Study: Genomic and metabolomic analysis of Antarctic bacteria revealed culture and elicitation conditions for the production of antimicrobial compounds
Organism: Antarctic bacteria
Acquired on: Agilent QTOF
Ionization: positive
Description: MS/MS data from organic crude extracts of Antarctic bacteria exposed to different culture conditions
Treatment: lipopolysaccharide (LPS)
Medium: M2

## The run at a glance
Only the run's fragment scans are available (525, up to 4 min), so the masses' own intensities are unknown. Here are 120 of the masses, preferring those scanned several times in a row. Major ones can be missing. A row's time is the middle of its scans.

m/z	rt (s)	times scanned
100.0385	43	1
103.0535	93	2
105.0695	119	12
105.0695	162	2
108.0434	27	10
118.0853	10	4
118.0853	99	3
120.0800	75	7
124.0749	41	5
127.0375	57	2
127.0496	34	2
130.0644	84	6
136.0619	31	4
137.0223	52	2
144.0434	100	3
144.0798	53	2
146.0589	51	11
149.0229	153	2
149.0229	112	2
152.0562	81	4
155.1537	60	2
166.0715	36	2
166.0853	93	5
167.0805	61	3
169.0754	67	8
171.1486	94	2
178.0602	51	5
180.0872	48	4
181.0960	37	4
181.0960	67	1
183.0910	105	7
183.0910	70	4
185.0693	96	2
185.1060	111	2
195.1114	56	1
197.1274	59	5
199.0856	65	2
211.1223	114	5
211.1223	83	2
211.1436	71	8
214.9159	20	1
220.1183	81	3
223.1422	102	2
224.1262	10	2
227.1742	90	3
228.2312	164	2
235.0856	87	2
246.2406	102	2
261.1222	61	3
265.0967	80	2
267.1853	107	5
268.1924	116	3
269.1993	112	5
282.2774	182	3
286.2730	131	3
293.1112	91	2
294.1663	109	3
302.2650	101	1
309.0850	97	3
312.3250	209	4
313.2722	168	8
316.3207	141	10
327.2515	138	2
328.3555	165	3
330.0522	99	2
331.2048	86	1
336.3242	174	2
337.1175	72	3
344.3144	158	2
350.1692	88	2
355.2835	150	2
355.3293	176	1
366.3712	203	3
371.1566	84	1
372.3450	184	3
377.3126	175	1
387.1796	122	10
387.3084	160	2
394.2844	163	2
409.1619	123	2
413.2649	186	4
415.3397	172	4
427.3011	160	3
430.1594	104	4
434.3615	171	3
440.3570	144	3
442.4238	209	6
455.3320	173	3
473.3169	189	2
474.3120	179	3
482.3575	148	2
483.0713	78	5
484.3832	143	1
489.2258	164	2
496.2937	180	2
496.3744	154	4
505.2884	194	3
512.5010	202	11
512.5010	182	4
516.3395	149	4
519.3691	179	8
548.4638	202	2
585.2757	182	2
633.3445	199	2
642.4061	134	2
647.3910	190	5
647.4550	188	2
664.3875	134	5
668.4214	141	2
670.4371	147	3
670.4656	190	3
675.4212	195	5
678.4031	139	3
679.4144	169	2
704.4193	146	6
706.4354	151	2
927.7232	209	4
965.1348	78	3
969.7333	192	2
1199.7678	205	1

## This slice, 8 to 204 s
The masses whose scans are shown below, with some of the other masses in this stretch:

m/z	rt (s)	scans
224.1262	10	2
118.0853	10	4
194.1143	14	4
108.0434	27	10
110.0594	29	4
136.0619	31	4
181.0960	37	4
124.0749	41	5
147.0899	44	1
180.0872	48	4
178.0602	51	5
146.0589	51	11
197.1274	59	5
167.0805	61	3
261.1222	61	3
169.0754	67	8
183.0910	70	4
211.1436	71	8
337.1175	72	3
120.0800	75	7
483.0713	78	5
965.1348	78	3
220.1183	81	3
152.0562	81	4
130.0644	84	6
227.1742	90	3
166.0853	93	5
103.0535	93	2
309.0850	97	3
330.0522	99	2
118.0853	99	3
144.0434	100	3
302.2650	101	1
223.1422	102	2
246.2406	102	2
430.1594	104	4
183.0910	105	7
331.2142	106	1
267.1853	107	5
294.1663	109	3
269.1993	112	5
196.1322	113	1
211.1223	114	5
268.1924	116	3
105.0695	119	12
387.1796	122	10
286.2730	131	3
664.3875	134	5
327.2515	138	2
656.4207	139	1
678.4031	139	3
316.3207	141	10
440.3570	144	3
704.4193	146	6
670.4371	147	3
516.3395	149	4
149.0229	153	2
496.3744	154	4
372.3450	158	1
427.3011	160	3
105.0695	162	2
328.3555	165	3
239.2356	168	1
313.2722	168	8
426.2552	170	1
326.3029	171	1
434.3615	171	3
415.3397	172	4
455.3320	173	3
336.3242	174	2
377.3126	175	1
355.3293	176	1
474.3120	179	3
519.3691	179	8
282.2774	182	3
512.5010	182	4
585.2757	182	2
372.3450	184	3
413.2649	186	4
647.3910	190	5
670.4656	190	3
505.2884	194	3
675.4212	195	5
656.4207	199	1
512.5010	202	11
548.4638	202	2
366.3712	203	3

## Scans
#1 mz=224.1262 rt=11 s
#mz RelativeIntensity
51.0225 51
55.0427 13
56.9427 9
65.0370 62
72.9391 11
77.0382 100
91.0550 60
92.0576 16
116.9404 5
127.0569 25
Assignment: Ion formula C12H18NO3+; adduct and structure open. This scan alone may not settle the call.
Assigned peaks: 91.0550 = C7H7+ (C5H11NO3 lost); 77.0382 = C6H5+ (C6H13NO3 lost); 65.0370 = C5H5+ (C7H13NO3 lost); 51.0225 = C4H3+ (C8H15NO3 lost)

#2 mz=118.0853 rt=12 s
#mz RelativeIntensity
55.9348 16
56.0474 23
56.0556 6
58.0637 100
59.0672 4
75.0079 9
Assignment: Ion formula C5H12NO2+; adduct and structure open. This scan alone may not settle the call.
Assigned peaks: 58.0637 = C3H8N+ (C2H4O2 lost)

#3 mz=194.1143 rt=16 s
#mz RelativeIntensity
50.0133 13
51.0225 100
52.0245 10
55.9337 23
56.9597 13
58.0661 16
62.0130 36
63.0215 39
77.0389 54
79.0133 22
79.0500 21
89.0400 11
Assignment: Low-mass fragments fit 58.0661 C3H8N+.

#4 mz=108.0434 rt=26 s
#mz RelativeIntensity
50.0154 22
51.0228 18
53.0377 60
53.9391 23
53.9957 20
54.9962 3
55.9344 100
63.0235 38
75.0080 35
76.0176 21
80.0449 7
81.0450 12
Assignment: Likely formula C6H5NO ([M+H]+, ion C6H6NO+).
Chance of each structure for C6H5NO [M+H]+: Pyridine-3-carbaldehyde, O=Cc1cccnc1 0.17; none of these 0.83
Assigned peaks: 63.0235 = C5H3+ (CH3NO lost); 53.9957 = C2NO+ (C4H6 lost); 53.0377 = C4H5+ (C2HNO lost); 51.0228 = C4H3+ (C2H3NO lost)

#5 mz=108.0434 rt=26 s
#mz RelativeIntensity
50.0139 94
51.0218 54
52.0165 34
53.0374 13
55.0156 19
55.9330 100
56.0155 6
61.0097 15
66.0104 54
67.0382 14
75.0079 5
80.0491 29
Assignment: Likely formula C6H5NO ([M+H]+, ion C6H6NO+).
Chance of each structure for C6H5NO [M+H]+: 5-methylidenepyridin-2-one, C=C1C=CC(=O)N=C1 0.04; Pyridine-3-carbaldehyde, O=Cc1cccnc1 0.03; 3-methylidenepyridin-2-one, C=C1C=CC=NC1=O 0.03; none of these 0.90
Assigned peaks: 80.0491 = C5H6N+ (CO lost); 53.0374 = C4H5+ (C2HNO lost); 52.0165 = C3H2N+ (C3H4O lost); 51.0218 = C4H3+ (C2H3NO lost)

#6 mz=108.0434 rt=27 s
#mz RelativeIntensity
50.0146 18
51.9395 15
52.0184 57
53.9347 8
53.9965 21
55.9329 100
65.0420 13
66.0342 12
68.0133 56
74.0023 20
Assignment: Likely formula C6H5NO ([M+H]+, ion C6H6NO+). This scan alone may not settle the call.
Chance of each structure for C6H5NO [M+H]+: Pyridine-3-carbaldehyde, O=Cc1cccnc1 0.13; none of these 0.87
Assigned peaks: 68.0133 = C3H2NO+ (C3H4 lost); 66.0342 = C4H4N+ (C2H2O lost); 53.9965 = C2NO+ (C4H6 lost); 52.0184 = C3H2N+ (C3H4O lost)

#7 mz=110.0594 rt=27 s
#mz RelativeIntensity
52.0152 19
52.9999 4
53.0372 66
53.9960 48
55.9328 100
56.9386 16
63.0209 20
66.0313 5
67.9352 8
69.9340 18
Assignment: Ion formula C6H8NO+; adduct and structure open. This scan alone may not settle the call. Much of the strong signal is not assigned to this ion.

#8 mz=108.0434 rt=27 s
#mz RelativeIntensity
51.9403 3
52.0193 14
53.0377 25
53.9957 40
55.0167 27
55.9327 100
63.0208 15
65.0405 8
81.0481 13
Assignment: Ion formula C6H6NO+; adduct and structure open. This scan alone may not settle the call. Much of the strong signal is not assigned to this ion.

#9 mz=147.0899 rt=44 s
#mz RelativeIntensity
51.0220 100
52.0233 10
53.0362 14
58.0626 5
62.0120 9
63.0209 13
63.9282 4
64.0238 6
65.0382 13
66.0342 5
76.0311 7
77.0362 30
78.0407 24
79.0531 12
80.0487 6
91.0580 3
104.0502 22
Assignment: Likely formula C9H10N2 ([M+H]+, ion C9H11N2+). This scan alone may not settle the call.
Chance of each structure for C9H10N2 [M+H]+: Dimethylbenzimidazole, Cc1cc2nc[nH]c2cc1C 0.32; 2,6-dimethyl-1H-benzimidazole, Cc1ccc2nc(C)[nH]c2c1 0.07; none of these 0.61
Assigned peaks: 104.0502 = C7H6N+ (C2H5N lost); 80.0487 = C5H6N+ (C4H5N lost); 79.0531 = C6H7+ (C3H4N2 lost); 66.0342 = C4H4N+ (C5H7N lost); 65.0382 = C5H5+ (C4H6N2 lost); 51.0220 = C4H3+ (C5H8N2 lost)

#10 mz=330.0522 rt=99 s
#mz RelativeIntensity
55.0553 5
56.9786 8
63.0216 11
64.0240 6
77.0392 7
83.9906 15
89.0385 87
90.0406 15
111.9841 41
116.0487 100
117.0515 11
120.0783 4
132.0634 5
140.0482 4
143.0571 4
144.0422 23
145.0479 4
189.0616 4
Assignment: Tentatively Indolokine A3, O=C(O)CNC(=O)c1csc(C(=O)c2c[nH]c3ccccc23)n1 (C15H11N3O4S, [M+H]+).
Chance of each structure for C15H11N3O4S [M+H]+: Indolokine A3, O=C(O)CNC(=O)c1csc(C(=O)c2c[nH]c3ccccc23)n1 0.53; none of these 0.47
Assigned peaks: 116.0487 = C8H6N+; 111.9841 = C4H2NOS+; 89.0385 = C7H5+; 83.9906 = C3H2NS+; 77.0392 = C6H5+; 63.0216 = C5H3+; 56.9786 = C2HS+

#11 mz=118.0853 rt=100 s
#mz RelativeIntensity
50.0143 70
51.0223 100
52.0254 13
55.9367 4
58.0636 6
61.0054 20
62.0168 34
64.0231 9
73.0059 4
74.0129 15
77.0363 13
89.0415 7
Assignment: Ion formula C5H12NO2+; adduct and structure open. This scan alone may not settle the call.
Assigned peaks: 58.0636 = C3H8N+ (C2H4O2 lost); 51.0223 = C4H3+

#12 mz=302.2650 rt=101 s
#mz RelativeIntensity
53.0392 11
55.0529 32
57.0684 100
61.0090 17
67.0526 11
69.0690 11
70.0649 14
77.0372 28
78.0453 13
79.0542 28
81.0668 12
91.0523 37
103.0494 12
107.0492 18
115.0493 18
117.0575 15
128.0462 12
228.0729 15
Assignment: Formula candidates: C17H36NO3+ 0.13. Low-mass fragments fit 79.0542 C6H7+, 70.0649 C4H8N+, 69.0690 C5H9+, 57.0684 C4H9+, 55.0529 C4H7+, 53.0392 C4H5+.

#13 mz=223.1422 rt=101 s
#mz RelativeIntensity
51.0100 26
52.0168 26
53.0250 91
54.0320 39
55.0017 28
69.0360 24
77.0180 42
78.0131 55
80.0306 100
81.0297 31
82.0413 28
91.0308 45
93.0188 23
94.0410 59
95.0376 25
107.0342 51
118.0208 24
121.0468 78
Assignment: Tentative composition C12H19N2O2+. This scan alone may not settle the call. Much of the strong signal is not assigned to this ion.

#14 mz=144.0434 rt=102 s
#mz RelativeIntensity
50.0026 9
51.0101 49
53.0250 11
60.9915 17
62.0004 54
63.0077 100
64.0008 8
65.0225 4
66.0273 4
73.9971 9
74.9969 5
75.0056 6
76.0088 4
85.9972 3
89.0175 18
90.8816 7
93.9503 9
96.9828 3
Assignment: Ion formula C9H6NO+; adduct and structure open. This scan alone may not settle the call. Much of the strong signal is not assigned to this ion.

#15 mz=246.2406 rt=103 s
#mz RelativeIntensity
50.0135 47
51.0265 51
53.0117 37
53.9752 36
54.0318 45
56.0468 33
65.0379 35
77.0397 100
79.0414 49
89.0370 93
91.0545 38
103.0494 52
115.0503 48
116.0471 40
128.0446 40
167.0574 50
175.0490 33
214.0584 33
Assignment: Tentative composition C14H32NO2+. This scan alone may not settle the call. Much of the strong signal is not assigned to this ion.

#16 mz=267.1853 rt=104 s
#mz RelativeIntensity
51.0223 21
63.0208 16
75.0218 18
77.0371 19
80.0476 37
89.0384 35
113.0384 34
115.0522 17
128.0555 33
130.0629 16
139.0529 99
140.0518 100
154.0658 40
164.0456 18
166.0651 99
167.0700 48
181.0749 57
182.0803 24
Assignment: Reads as calcium adduct ion (CaC14H29NO+).

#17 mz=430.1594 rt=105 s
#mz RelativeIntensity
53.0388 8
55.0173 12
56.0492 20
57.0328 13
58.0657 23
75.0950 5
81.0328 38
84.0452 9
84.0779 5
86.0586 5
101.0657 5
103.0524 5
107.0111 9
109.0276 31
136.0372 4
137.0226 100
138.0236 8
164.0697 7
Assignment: Formula candidates: C21H24N3O7+ 0.23. Low-mass fragments fit 86.0586 C4H8NO+, 84.0452 C4H6NO+, 58.0657 C3H8N+, 57.0328 C3H5O+, 56.0492 C3H6N+, 55.0173 C3H3O+, 53.0388 C4H5+.

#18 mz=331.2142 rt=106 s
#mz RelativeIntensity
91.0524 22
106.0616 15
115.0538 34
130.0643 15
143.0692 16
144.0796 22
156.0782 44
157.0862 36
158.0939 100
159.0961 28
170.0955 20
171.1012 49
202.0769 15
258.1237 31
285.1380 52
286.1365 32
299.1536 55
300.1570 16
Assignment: Tentative composition C23H27N2+. This scan alone may not settle the call. Much of the strong signal is not assigned to this ion.

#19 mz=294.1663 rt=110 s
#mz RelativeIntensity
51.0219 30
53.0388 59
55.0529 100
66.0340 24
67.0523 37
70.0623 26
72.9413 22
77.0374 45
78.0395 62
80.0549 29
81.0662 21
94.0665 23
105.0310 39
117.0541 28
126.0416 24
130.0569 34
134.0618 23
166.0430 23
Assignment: Low-mass fragments fit 117.0541 C5H9O3+, 66.0340 C4H4N+, 55.0529 C4H7+, 53.0388 C4H5+.

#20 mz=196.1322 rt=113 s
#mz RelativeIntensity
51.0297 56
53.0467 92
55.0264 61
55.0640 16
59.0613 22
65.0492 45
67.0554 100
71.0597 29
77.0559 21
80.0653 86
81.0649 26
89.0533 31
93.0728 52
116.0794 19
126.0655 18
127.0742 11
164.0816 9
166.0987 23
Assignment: Low-mass fragments fit 59.0613 C2H7N2+.

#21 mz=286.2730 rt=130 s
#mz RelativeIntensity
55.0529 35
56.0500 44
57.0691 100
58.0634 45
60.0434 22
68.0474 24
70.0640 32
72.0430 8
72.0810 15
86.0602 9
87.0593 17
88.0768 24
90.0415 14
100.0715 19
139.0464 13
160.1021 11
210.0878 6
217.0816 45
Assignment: Ion formula C17H36NO2+; adduct and structure open.
Assigned peaks: 88.0768 = C4H10NO+ (C13H26O lost); 86.0602 = C4H8NO+; 72.0810 = C4H10N+; 72.0430 = C3H6NO+; 70.0640 = C4H8N+; 60.0434 = C2H6NO+; 58.0634 = C3H8N+; 57.0691 = C4H9+; 56.0500 = C3H6N+; 55.0529 = C4H7+

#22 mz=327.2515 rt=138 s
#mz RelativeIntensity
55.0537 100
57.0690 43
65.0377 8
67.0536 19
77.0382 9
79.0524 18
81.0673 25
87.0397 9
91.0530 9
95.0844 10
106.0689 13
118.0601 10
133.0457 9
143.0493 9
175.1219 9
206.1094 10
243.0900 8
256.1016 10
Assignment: Ion formula C19H35O4+; adduct and structure open.
Assigned peaks: 95.0844 = C7H11+; 91.0530 = C7H7+; 79.0524 = C6H7+; 77.0382 = C6H5+; 67.0536 = C5H7+; 65.0377 = C5H5+; 57.0690 = C4H9+; 55.0537 = C4H7+

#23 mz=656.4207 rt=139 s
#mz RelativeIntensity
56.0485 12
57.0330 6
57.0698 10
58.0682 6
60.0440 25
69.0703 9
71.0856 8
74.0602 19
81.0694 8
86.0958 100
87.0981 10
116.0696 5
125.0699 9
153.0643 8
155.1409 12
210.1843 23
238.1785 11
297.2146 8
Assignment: Ion formula C32H58N5O9+; adduct and structure open. Likely class: Peptidomimetics.
Assigned peaks: 238.1785 = C14H24NO2+; 210.1843 = C13H24NO+; 125.0699 = C6H9N2O+; 116.0696 = C5H10NO2+; 86.0958 = C5H12N+; 81.0694 = C6H9+; 74.0602 = C3H8NO+; 71.0856 = C5H11+; 69.0703 = C5H9+; 60.0440 = C2H6NO+; 57.0698 = C4H9+; 57.0330 = C3H5O+; 56.0485 = C3H6N+

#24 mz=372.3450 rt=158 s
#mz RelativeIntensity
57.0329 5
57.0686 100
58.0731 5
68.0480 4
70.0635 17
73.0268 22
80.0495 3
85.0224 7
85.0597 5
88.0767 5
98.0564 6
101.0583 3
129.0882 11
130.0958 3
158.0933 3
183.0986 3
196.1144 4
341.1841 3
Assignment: Ion formula C22H46NO3+; adduct and structure open. Likely class: Fatty Acyls.
Assigned peaks: 88.0767 = C4H10NO+; 73.0268 = C3H5O2+; 70.0635 = C4H8N+; 57.0686 = C4H9+; 57.0329 = C3H5O+

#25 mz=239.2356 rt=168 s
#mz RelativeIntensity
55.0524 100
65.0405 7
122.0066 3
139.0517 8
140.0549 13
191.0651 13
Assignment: Tentative composition C16H31O+.
Assigned peaks: 55.0524 = C4H7+ (C12H24O lost)

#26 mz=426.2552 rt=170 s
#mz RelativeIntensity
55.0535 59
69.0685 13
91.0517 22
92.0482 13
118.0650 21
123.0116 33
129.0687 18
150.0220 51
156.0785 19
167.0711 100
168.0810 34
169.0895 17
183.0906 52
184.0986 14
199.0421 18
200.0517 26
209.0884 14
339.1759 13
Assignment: Low-mass fragments fit 118.0650 C8H8N+, 69.0685 C5H9+, 55.0535 C4H7+.

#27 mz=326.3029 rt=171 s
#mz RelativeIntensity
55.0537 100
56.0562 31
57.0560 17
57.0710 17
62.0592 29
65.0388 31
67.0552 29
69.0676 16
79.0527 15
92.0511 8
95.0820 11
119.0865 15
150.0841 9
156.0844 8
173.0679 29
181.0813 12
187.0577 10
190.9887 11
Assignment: Ion formula C20H40NO2+; adduct and structure open.
Assigned peaks: 119.0865 = C9H11+; 79.0527 = C6H7+; 67.0552 = C5H7+; 65.0388 = C5H5+; 62.0592 = C2H8NO+; 57.0710 = C4H9+; 55.0537 = C4H7+

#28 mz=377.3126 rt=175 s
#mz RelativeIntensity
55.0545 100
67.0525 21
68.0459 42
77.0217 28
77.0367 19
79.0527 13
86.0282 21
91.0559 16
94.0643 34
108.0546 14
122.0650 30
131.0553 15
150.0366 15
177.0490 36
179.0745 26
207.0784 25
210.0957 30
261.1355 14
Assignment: Low-mass fragments fit 77.0217 C2H5O3+, 55.0545 C4H7+.

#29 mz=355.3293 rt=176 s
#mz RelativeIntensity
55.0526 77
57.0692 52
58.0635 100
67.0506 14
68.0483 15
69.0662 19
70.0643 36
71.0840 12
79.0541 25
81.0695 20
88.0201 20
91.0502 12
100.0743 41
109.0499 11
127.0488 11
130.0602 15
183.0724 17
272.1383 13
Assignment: Formula candidates: C21H43N2O2+ 0.35. Low-mass fragments fit 79.0541 C6H7+, 71.0840 C5H11+, 70.0643 C4H8N+, 58.0635 C3H8N+, 57.0692 C4H9+, 55.0526 C4H7+. Commonly read as 70.0643 (proline immonium), though other structures fit.

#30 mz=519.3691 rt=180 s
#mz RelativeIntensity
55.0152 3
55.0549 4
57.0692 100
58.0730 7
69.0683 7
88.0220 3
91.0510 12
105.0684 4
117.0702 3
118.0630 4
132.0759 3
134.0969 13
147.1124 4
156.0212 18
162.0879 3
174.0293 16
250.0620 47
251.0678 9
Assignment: Low-mass fragments fit 69.0683 C5H9+, 57.0692 C4H9+.

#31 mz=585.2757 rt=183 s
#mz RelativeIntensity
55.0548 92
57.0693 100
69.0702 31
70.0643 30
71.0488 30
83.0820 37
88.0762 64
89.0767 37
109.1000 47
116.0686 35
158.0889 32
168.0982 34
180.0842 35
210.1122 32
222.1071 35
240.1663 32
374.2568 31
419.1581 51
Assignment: Low-mass fragments fit 116.0686 C5H10NO2+, 88.0762 C4H10NO+, 70.0643 C4H8N+, 69.0702 C5H9+, 57.0693 C4H9+, 55.0548 C4H7+. Commonly read as 70.0643 (proline immonium), though other structures fit.

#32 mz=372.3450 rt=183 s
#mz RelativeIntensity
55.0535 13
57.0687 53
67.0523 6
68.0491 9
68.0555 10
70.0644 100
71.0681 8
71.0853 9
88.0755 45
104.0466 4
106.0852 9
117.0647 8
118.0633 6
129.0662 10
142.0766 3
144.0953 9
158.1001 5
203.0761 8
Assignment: Likely formula C22H45NO3 ([M+H]+, ion C22H46NO3+). Likely class: Fatty Acyls.
Chance of each structure for C22H45NO3 [M+H]+: N,N-bis(2-hydroxyethyl)octadecanamide, CCCCCCCCCCCCCCCCCC(=O)N(CCO)CCO 0.34; none of these 0.66
Assigned peaks: 106.0852 = C4H12NO2+; 88.0755 = C4H10NO+; 71.0853 = C5H11+; 70.0644 = C4H8N+; 68.0491 = C4H6N+; 57.0687 = C4H9+; 55.0535 = C4H7+

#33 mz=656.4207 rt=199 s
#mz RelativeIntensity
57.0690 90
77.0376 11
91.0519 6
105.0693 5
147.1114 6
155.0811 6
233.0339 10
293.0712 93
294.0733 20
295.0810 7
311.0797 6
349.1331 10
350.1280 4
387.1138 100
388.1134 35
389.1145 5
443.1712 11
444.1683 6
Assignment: Low-mass fragments fit 147.1114 C6H15N2O2+, 57.0690 C4H9+.

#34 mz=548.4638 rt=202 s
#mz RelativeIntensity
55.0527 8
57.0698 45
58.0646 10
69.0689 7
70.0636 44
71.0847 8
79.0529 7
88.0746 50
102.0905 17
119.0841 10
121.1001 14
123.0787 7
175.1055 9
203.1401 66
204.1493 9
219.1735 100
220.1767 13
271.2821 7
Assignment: Low-mass fragments fit 88.0746 C4H10NO+, 71.0847 C5H11+, 70.0636 C4H8N+, 69.0689 C5H9+, 58.0646 C3H8N+, 57.0698 C4H9+, 55.0527 C4H7+. Commonly read as 70.0636 (proline immonium), though other structures fit.

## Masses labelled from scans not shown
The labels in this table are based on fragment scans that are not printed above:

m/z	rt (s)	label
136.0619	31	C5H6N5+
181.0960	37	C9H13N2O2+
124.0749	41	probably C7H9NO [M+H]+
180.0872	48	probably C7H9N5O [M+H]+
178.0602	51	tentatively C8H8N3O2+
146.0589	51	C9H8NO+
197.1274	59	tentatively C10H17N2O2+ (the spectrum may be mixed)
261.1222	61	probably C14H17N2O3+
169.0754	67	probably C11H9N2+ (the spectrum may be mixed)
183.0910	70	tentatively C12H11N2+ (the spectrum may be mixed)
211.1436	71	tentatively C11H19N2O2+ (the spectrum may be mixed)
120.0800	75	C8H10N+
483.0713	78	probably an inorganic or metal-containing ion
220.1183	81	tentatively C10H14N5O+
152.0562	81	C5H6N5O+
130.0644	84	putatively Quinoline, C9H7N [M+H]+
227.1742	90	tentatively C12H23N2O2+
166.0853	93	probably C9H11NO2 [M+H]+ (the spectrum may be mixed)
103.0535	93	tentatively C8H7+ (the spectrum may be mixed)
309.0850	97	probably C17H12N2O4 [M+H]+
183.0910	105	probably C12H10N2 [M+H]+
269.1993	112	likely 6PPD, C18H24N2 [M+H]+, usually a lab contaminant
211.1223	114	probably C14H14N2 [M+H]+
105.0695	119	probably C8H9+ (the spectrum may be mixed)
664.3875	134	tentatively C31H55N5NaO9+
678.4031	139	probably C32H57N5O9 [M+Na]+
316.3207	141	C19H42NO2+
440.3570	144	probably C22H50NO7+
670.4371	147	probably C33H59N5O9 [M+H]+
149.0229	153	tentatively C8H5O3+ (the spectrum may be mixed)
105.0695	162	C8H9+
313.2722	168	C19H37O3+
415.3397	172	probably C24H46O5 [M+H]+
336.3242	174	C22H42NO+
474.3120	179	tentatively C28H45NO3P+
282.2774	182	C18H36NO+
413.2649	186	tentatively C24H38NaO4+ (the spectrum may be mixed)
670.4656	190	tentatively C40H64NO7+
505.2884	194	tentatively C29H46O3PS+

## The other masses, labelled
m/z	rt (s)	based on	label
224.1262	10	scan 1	probably C12H18NO3+
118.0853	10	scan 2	probably C5H12NO2+
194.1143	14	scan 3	unknown
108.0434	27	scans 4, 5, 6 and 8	probably C6H5NO [M+H]+
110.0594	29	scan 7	probably C6H8NO+ (the spectrum may be mixed)
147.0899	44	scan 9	probably C9H10N2 [M+H]+
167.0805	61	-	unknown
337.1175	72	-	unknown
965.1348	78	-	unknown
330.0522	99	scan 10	tentatively Indolokine A3, C15H11N3O4S [M+H]+
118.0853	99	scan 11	probably C5H12NO2+
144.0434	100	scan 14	probably C9H6NO+ (the spectrum may be mixed)
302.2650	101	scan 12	unknown
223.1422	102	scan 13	tentatively C12H19N2O2+ (the spectrum may be mixed)
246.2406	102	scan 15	tentatively C14H32NO2+ (the spectrum may be mixed)
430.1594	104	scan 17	unknown
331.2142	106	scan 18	tentatively C23H27N2+ (the spectrum may be mixed)
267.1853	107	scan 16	probably a calcium adduct ion
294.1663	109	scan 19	unknown
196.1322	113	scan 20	unknown
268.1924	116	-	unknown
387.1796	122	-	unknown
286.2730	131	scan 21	C17H36NO2+
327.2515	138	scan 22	C19H35O4+
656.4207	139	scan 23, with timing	probably [M+H]+ of the molecule that gives 678.4031 (C32H57N5O9)
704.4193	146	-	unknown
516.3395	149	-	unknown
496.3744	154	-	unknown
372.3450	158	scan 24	C22H46NO3+
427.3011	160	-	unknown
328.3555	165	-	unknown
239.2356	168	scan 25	tentatively C16H31O+
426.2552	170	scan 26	unknown
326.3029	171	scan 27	C20H40NO2+
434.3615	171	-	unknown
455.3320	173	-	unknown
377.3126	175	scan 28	unknown
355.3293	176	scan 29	unknown
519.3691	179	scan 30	unknown
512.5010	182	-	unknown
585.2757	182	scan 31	unknown
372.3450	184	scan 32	probably C22H45NO3 [M+H]+
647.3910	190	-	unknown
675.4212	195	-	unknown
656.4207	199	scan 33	unknown
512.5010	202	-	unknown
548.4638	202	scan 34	unknown
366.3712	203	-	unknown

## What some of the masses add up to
- At 139 s, 2 masses probably come from one molecule, C32H57N5O9: 678.4031 [M+Na]+ and 656.4207 [M+H]+.